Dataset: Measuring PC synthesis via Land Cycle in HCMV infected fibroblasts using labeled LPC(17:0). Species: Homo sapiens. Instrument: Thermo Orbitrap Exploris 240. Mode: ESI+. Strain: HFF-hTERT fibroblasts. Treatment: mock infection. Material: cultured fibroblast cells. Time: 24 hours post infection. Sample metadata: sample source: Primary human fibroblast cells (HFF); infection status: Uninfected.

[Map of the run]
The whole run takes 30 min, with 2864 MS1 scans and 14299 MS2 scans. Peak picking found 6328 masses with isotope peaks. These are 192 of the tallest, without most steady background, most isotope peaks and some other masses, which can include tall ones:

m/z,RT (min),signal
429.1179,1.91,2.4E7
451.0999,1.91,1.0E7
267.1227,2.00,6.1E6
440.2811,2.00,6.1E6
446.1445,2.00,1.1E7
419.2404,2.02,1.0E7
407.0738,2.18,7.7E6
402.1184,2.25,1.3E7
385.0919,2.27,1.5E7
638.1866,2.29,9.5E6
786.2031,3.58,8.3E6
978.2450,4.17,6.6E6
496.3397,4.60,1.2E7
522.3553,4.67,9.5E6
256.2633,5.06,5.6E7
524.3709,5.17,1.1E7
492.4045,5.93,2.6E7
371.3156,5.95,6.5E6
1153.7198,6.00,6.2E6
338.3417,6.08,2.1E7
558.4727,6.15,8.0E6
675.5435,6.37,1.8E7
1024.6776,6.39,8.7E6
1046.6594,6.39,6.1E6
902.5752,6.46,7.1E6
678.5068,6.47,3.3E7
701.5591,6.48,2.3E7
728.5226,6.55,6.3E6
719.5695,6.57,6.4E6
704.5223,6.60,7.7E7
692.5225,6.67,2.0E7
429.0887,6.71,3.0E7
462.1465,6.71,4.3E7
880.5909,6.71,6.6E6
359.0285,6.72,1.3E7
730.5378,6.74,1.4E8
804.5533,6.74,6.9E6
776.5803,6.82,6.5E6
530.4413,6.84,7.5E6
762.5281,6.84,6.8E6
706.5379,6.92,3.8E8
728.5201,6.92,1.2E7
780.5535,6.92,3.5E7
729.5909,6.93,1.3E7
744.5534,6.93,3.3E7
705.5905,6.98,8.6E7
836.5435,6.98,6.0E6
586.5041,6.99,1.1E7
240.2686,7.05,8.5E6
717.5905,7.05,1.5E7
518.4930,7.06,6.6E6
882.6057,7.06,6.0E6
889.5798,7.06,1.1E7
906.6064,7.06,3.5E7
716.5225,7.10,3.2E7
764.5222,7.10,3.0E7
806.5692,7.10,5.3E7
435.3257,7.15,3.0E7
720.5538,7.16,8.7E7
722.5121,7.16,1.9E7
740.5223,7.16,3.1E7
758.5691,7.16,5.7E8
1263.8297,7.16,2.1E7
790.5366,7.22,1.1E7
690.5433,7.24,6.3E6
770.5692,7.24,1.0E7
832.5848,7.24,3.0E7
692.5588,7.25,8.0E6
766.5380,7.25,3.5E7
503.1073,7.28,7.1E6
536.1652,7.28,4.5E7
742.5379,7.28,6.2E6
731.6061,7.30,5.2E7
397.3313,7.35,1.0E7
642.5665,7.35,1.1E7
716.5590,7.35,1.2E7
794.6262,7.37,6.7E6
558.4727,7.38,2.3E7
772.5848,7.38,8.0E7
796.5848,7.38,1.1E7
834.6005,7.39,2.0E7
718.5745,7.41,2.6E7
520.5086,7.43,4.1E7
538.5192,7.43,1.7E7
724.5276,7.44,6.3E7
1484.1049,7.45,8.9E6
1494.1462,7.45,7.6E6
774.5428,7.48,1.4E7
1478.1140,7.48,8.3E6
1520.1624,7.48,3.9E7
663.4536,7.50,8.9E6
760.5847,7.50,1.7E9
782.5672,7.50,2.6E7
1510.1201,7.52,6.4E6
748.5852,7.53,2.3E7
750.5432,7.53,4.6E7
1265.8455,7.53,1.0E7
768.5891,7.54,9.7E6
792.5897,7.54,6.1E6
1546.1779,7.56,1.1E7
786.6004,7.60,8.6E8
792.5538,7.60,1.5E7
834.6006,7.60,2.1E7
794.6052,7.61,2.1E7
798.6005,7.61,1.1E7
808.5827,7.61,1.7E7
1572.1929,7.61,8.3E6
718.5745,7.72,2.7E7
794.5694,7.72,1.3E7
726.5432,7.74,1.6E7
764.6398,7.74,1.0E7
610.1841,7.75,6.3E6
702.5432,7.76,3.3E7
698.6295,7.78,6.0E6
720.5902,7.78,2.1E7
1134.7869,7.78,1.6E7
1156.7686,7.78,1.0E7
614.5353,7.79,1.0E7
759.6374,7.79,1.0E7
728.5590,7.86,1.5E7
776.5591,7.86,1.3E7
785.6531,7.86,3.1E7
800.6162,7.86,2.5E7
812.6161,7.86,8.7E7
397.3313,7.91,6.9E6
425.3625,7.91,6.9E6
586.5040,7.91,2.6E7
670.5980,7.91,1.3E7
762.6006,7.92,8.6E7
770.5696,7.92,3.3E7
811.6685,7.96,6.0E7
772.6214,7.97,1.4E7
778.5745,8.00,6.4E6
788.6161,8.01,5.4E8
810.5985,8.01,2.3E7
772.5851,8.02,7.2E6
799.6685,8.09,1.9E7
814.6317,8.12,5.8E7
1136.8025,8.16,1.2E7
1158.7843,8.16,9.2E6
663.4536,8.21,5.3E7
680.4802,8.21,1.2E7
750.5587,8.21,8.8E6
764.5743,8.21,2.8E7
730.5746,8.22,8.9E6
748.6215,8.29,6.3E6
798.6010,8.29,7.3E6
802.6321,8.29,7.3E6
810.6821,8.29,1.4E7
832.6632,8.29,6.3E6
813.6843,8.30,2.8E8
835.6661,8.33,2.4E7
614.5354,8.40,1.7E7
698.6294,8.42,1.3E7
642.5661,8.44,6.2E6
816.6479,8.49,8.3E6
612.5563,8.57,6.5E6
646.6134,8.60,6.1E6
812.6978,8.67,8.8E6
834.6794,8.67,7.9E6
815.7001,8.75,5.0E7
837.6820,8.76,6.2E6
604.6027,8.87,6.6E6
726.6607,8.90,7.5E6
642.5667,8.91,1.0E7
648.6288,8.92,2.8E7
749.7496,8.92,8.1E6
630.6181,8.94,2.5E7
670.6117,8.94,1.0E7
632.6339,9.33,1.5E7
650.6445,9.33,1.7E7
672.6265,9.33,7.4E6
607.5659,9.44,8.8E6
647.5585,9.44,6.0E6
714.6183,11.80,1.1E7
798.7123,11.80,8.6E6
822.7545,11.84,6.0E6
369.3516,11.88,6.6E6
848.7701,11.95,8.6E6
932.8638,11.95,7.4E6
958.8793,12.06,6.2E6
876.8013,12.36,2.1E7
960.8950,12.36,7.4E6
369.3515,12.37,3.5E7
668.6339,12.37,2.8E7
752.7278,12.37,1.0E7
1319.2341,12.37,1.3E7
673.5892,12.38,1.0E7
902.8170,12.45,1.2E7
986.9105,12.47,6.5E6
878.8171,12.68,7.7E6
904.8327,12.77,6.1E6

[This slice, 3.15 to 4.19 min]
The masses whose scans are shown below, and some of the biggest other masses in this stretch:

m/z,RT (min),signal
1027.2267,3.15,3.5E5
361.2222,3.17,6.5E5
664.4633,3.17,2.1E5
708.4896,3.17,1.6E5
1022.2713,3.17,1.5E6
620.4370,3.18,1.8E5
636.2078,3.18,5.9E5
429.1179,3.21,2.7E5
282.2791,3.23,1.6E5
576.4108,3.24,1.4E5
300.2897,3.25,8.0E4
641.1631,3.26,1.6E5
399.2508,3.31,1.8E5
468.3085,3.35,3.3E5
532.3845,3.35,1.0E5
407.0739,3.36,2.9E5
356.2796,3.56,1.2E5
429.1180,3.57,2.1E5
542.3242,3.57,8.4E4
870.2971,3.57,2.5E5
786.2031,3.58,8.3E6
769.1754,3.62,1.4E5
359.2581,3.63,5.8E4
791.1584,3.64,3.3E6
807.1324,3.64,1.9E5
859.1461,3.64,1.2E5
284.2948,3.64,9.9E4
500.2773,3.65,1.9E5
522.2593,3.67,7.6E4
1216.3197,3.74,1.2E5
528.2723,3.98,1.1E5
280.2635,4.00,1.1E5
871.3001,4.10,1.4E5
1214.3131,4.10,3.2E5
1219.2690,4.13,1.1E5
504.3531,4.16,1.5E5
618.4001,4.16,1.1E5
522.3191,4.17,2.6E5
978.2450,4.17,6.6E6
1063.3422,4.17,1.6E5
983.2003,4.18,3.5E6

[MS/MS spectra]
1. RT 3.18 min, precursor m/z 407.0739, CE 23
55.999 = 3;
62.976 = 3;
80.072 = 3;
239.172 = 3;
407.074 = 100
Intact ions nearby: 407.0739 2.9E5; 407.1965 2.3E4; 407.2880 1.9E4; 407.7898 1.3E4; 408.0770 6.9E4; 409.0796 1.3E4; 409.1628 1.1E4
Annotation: Ion formula probably C20H16NaO8+. This ion alone may not settle the call.

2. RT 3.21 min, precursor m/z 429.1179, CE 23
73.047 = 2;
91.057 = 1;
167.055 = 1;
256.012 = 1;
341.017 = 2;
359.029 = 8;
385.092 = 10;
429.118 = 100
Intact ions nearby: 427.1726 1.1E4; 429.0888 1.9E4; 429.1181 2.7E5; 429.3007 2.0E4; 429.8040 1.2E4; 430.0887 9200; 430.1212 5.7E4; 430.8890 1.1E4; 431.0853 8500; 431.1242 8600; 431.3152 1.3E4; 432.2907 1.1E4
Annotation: Reads as siloxane background ion. Estimated probability 0.95.

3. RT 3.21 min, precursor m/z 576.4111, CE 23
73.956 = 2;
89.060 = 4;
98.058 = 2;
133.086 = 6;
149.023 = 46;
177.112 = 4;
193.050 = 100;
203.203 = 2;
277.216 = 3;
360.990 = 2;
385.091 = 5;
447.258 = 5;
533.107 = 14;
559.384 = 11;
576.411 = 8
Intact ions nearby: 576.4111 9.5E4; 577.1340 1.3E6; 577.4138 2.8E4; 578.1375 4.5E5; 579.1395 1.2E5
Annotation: Likely formula C30H54O9 ([M+NH4]+, ion C30H58NO9+). Estimated probability 0.98.
Structure candidates for C30H54O9 [M+NH4]+, most likely first:
- Anapoe-X-114, CC(C)(C)CC(C)(C)c1ccc(OCCOCCOCCOCCOCCOCCOCCOCCO)cc1 (0.48)
- CCCCCCCCc1ccc(OCCOCCOCCOCCOCCOCCOCCOCCO)cc1 (0.04)
- other (0.48)
Peaks:
- m/z 89.060 C4H9O2+
- m/z 133.086 C6H13O3+
- m/z 149.023 C8H5O3+
- m/z 177.112 C8H17O4+
- m/z 193.050 C10H9O4+
- m/z 447.258 C22H39O9+ (loss of C8H19N)
- m/z 559.384 C30H55O9+ (loss of NH3)
- m/z 576.411 C30H58NO9+ (precursor)

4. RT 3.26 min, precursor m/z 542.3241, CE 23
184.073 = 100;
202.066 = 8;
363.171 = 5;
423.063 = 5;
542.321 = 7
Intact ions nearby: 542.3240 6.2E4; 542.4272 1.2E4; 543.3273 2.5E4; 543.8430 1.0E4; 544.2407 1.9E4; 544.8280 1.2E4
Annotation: Tentatively the lipid LPC 20:5 (C28H48NO7P, [M+H]+). Estimated probability 0.51.
Peaks:
- m/z 184.073 C5H15NO4P+
- m/z 202.066 C15H8N+
- m/z 542.321 C28H49NO7P+ (precursor)

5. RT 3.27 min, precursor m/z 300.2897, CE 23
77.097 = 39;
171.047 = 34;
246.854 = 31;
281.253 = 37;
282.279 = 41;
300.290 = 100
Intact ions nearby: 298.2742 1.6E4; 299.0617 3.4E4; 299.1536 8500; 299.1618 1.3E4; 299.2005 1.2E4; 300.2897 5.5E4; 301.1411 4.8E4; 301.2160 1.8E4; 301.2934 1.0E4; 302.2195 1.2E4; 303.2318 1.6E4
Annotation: Likely formula C18H37NO2 ([M+H]+, ion C18H38NO2+).

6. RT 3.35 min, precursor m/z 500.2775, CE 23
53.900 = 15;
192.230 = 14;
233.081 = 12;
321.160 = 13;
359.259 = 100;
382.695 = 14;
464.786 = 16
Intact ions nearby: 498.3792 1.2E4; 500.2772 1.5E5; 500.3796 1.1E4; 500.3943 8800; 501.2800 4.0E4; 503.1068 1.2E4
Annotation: Level 3: LPE 20:5 | C25H42NO7P | [M+H]+.
Peaks:
- m/z 233.081 C13H13O4+
- m/z 321.160 C18H26O3P+ (loss of C7H17NO4)
- m/z 359.259 C23H35O3+ (loss of C2H8NO4P)

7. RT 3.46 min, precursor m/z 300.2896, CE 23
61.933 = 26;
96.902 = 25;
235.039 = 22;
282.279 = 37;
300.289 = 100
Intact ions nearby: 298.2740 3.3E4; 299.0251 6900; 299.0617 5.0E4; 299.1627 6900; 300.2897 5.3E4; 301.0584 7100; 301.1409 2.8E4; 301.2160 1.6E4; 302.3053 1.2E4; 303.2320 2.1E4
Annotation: Likely formula C18H37NO2 ([M+H]+, ion C18H38NO2+).

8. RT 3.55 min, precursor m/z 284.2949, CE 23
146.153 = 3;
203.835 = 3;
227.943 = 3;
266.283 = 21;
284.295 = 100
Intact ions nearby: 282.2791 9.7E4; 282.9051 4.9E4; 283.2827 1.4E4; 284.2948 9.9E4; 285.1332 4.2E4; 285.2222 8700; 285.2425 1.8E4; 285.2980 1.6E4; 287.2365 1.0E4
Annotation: Likely formula C18H37NO ([M+H]+, ion C18H38NO+). Estimated probability 0.76.
Peaks:
- m/z 146.153 C8H20NO+ (loss of C10H18)
- m/z 266.283 C18H36N+ (loss of H2O)
- m/z 284.295 C18H38NO+ (precursor)

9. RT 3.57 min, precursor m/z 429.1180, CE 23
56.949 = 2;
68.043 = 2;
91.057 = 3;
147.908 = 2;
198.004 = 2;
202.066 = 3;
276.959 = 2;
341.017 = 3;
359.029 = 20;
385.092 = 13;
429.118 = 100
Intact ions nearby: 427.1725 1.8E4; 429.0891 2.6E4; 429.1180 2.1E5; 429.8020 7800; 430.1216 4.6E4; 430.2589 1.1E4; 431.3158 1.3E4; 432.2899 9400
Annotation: Reads as siloxane background ion. Estimated probability 0.95.

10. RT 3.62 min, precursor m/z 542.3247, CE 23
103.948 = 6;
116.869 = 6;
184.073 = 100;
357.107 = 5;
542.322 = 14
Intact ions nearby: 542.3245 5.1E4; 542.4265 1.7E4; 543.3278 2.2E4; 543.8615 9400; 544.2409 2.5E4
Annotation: Tentatively the lipid LPC 20:5 (C28H48NO7P, [M+H]+). Estimated probability 0.51.
Peaks:
- m/z 184.073 C5H15NO4P+
- m/z 542.322 C28H49NO7P+ (precursor)

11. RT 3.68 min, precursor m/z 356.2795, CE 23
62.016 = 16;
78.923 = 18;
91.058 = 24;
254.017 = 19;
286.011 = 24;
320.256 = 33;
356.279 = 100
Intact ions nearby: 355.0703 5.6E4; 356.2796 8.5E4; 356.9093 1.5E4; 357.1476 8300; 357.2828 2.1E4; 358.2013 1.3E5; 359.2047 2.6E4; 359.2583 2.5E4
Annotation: Ion formula probably C20H38NO4+. A better scan would help confirm this.

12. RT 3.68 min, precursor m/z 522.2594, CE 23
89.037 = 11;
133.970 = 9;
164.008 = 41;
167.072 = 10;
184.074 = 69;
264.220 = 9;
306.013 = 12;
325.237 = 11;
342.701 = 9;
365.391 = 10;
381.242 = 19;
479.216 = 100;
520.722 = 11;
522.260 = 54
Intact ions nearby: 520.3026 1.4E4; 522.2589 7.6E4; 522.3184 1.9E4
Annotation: This mass peaks at the same time as that of scan 6, and together they fit one molecule, C25H42NO7P, as [M+H]+ there and [M+Na]+ here. The ion is then C25H42NNaO7P+.
Peaks:
- m/z 164.008 C2H8NNaO4P+
- m/z 325.237 C19H33O4+ (loss of C6H9NNaO3P)
- m/z 381.242 C21H36NO3P+•
- m/z 479.216 C23H37NaO7P+ (loss of C2H5N)
- m/z 522.260 C25H42NNaO7P+ (precursor)

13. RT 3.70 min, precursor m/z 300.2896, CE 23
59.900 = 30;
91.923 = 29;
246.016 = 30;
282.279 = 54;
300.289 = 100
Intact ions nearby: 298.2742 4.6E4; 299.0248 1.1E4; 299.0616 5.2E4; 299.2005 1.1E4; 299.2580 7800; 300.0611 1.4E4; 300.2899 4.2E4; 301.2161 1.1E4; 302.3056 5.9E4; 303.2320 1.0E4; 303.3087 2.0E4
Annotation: Likely formula C18H37NO2 ([M+H]+, ion C18H38NO2+).

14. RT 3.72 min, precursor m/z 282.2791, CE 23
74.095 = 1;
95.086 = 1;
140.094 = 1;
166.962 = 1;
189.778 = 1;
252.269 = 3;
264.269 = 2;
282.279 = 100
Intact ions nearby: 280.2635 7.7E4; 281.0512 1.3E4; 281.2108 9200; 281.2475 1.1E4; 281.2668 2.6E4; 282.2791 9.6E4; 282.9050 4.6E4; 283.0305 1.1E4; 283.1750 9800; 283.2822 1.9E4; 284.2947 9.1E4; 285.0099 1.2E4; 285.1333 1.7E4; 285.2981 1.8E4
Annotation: The ion is C18H36NO+. May be an in-source fragment. Estimated probability 1.00.
Peaks:
- m/z 95.086 C7H11+ (loss of C11H25NO)
- m/z 252.269 C17H34N+ (loss of CH2O)
- m/z 264.269 C18H34N+ (loss of H2O)
- m/z 282.279 C18H36NO+ (precursor)

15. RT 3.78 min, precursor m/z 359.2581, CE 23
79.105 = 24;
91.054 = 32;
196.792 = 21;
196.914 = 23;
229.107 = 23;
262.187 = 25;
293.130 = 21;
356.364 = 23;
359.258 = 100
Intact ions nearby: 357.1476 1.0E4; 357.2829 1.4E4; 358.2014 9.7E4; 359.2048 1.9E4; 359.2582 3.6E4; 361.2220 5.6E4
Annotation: This mass peaks at the same time as that of scan 6, which has this ion among its fragments, so it may be a piece broken off in the ion source. Without that clue: Ion formula probably C23H35O3+. Much of the strong signal is not assigned to this ion.

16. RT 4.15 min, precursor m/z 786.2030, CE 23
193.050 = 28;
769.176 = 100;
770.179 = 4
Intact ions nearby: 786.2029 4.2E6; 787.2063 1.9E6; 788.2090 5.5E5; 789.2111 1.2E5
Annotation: Likely O=C1OCCOC(=O)c2ccc(cc2)C(=O)OCCOC(=O)c2ccc(cc2)C(=O)OCCOC(=O)c2ccc(cc2)C(=O)OCCOC(=O)c2ccc1cc2 (C40H32O16, [M+NH4]+). Estimated probability 0.72.
Structure candidates for C40H32O16 [M+NH4]+, most likely first:
- O=C1OCCOC(=O)c2ccc(cc2)C(=O)OCCOC(=O)c2ccc(cc2)C(=O)OCCOC(=O)c2ccc(cc2)C(=O)OCCOC(=O)c2ccc1cc2 (0.72)
- other (0.28)
Peaks:
- m/z 193.050 C10H9O4+
- m/z 769.176 C40H33O16+ (loss of NH3)

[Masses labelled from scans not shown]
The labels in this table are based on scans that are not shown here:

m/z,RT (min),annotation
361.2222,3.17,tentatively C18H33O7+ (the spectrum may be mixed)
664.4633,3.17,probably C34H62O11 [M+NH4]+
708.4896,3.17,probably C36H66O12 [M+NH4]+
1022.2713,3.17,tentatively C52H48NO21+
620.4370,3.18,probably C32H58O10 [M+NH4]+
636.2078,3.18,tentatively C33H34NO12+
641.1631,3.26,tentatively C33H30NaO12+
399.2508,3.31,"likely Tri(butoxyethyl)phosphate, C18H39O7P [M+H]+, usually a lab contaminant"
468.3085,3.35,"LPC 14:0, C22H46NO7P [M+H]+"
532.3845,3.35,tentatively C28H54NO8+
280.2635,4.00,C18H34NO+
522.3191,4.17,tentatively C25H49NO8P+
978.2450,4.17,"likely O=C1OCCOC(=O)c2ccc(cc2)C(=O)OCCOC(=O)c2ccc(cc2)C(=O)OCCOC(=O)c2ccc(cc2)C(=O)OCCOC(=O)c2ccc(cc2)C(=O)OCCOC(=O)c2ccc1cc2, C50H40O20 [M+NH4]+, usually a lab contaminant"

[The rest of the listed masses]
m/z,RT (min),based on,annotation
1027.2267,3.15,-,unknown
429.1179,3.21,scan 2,probably a siloxane background ion
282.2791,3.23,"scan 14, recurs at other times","C18H36NO+ (perhaps background, or a peak's tail)"
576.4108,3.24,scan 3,probably C30H54O9 [M+NH4]+
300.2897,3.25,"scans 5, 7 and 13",probably C18H37NO2 [M+H]+
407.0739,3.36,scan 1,tentatively C20H16NaO8+
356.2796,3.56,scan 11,tentatively C20H38NO4+
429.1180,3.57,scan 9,probably a siloxane background ion
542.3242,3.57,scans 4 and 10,"tentatively LPC 20:5, C28H48NO7P [M+H]+"
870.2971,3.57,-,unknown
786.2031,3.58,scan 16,"likely O=C1OCCOC(=O)c2ccc(cc2)C(=O)OCCOC(=O)c2ccc(cc2)C(=O)OCCOC(=O)c2ccc(cc2)C(=O)OCCOC(=O)c2ccc1cc2, C40H32O16 [M+NH4]+, usually a lab contaminant"
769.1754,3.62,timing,"probably [M+H]+ of the molecule that gives 786.2031 (C40H32O16), usually a lab contaminant"
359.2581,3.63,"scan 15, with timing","C23H35O3+, probably an in-source fragment of the molecule that gives 500.2773 (LPE 20:5)"
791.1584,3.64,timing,"probably [M+Na]+ of the molecule that gives 786.2031 (C40H32O16), usually a lab contaminant"
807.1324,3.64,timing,"probably [M+K]+ of the molecule that gives 786.2031 (C40H32O16), usually a lab contaminant"
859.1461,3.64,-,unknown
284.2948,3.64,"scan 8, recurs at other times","probably C18H37NO [M+H]+ (perhaps background, or a peak's tail)"
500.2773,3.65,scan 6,"LPE 20:5, C25H42NO7P [M+H]+"
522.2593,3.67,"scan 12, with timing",probably [M+Na]+ of the molecule that gives 500.2773 (LPE 20:5)
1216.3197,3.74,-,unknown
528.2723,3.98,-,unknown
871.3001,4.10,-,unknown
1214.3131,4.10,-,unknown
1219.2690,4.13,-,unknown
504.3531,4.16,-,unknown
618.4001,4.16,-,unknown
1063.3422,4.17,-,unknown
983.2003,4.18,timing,"probably [M+Na]+ of the molecule that gives 978.2450 (C50H40O20), usually a lab contaminant"

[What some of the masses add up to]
- At 3.58 min, 4 masses probably come from one molecule, likely O=C1OCCOC(=O)c2ccc(cc2)C(=O)OCCOC(=O)c2ccc(cc2)C(=O)OCCOC(=O)c2ccc(cc2)C(=O)OCCOC(=O)c2ccc1cc2 (C40H32O16), usually a lab contaminant: 786.2031 [M+NH4]+, 769.1754 [M+H]+, 791.1584 [M+Na]+ and 807.1324 [M+K]+.
- At 3.65 min, 3 masses probably come from one molecule, LPE 20:5 (C25H42NO7P): 500.2773 [M+H]+, 522.2593 [M+Na]+ and 359.2581 fragment.
- At 4.17 min, 2 masses probably come from one molecule, likely O=C1OCCOC(=O)c2ccc(cc2)C(=O)OCCOC(=O)c2ccc(cc2)C(=O)OCCOC(=O)c2ccc(cc2)C(=O)OCCOC(=O)c2ccc(cc2)C(=O)OCCOC(=O)c2ccc1cc2 (C50H40O20), usually a lab contaminant: 978.2450 [M+NH4]+ and 983.2003 [M+Na]+.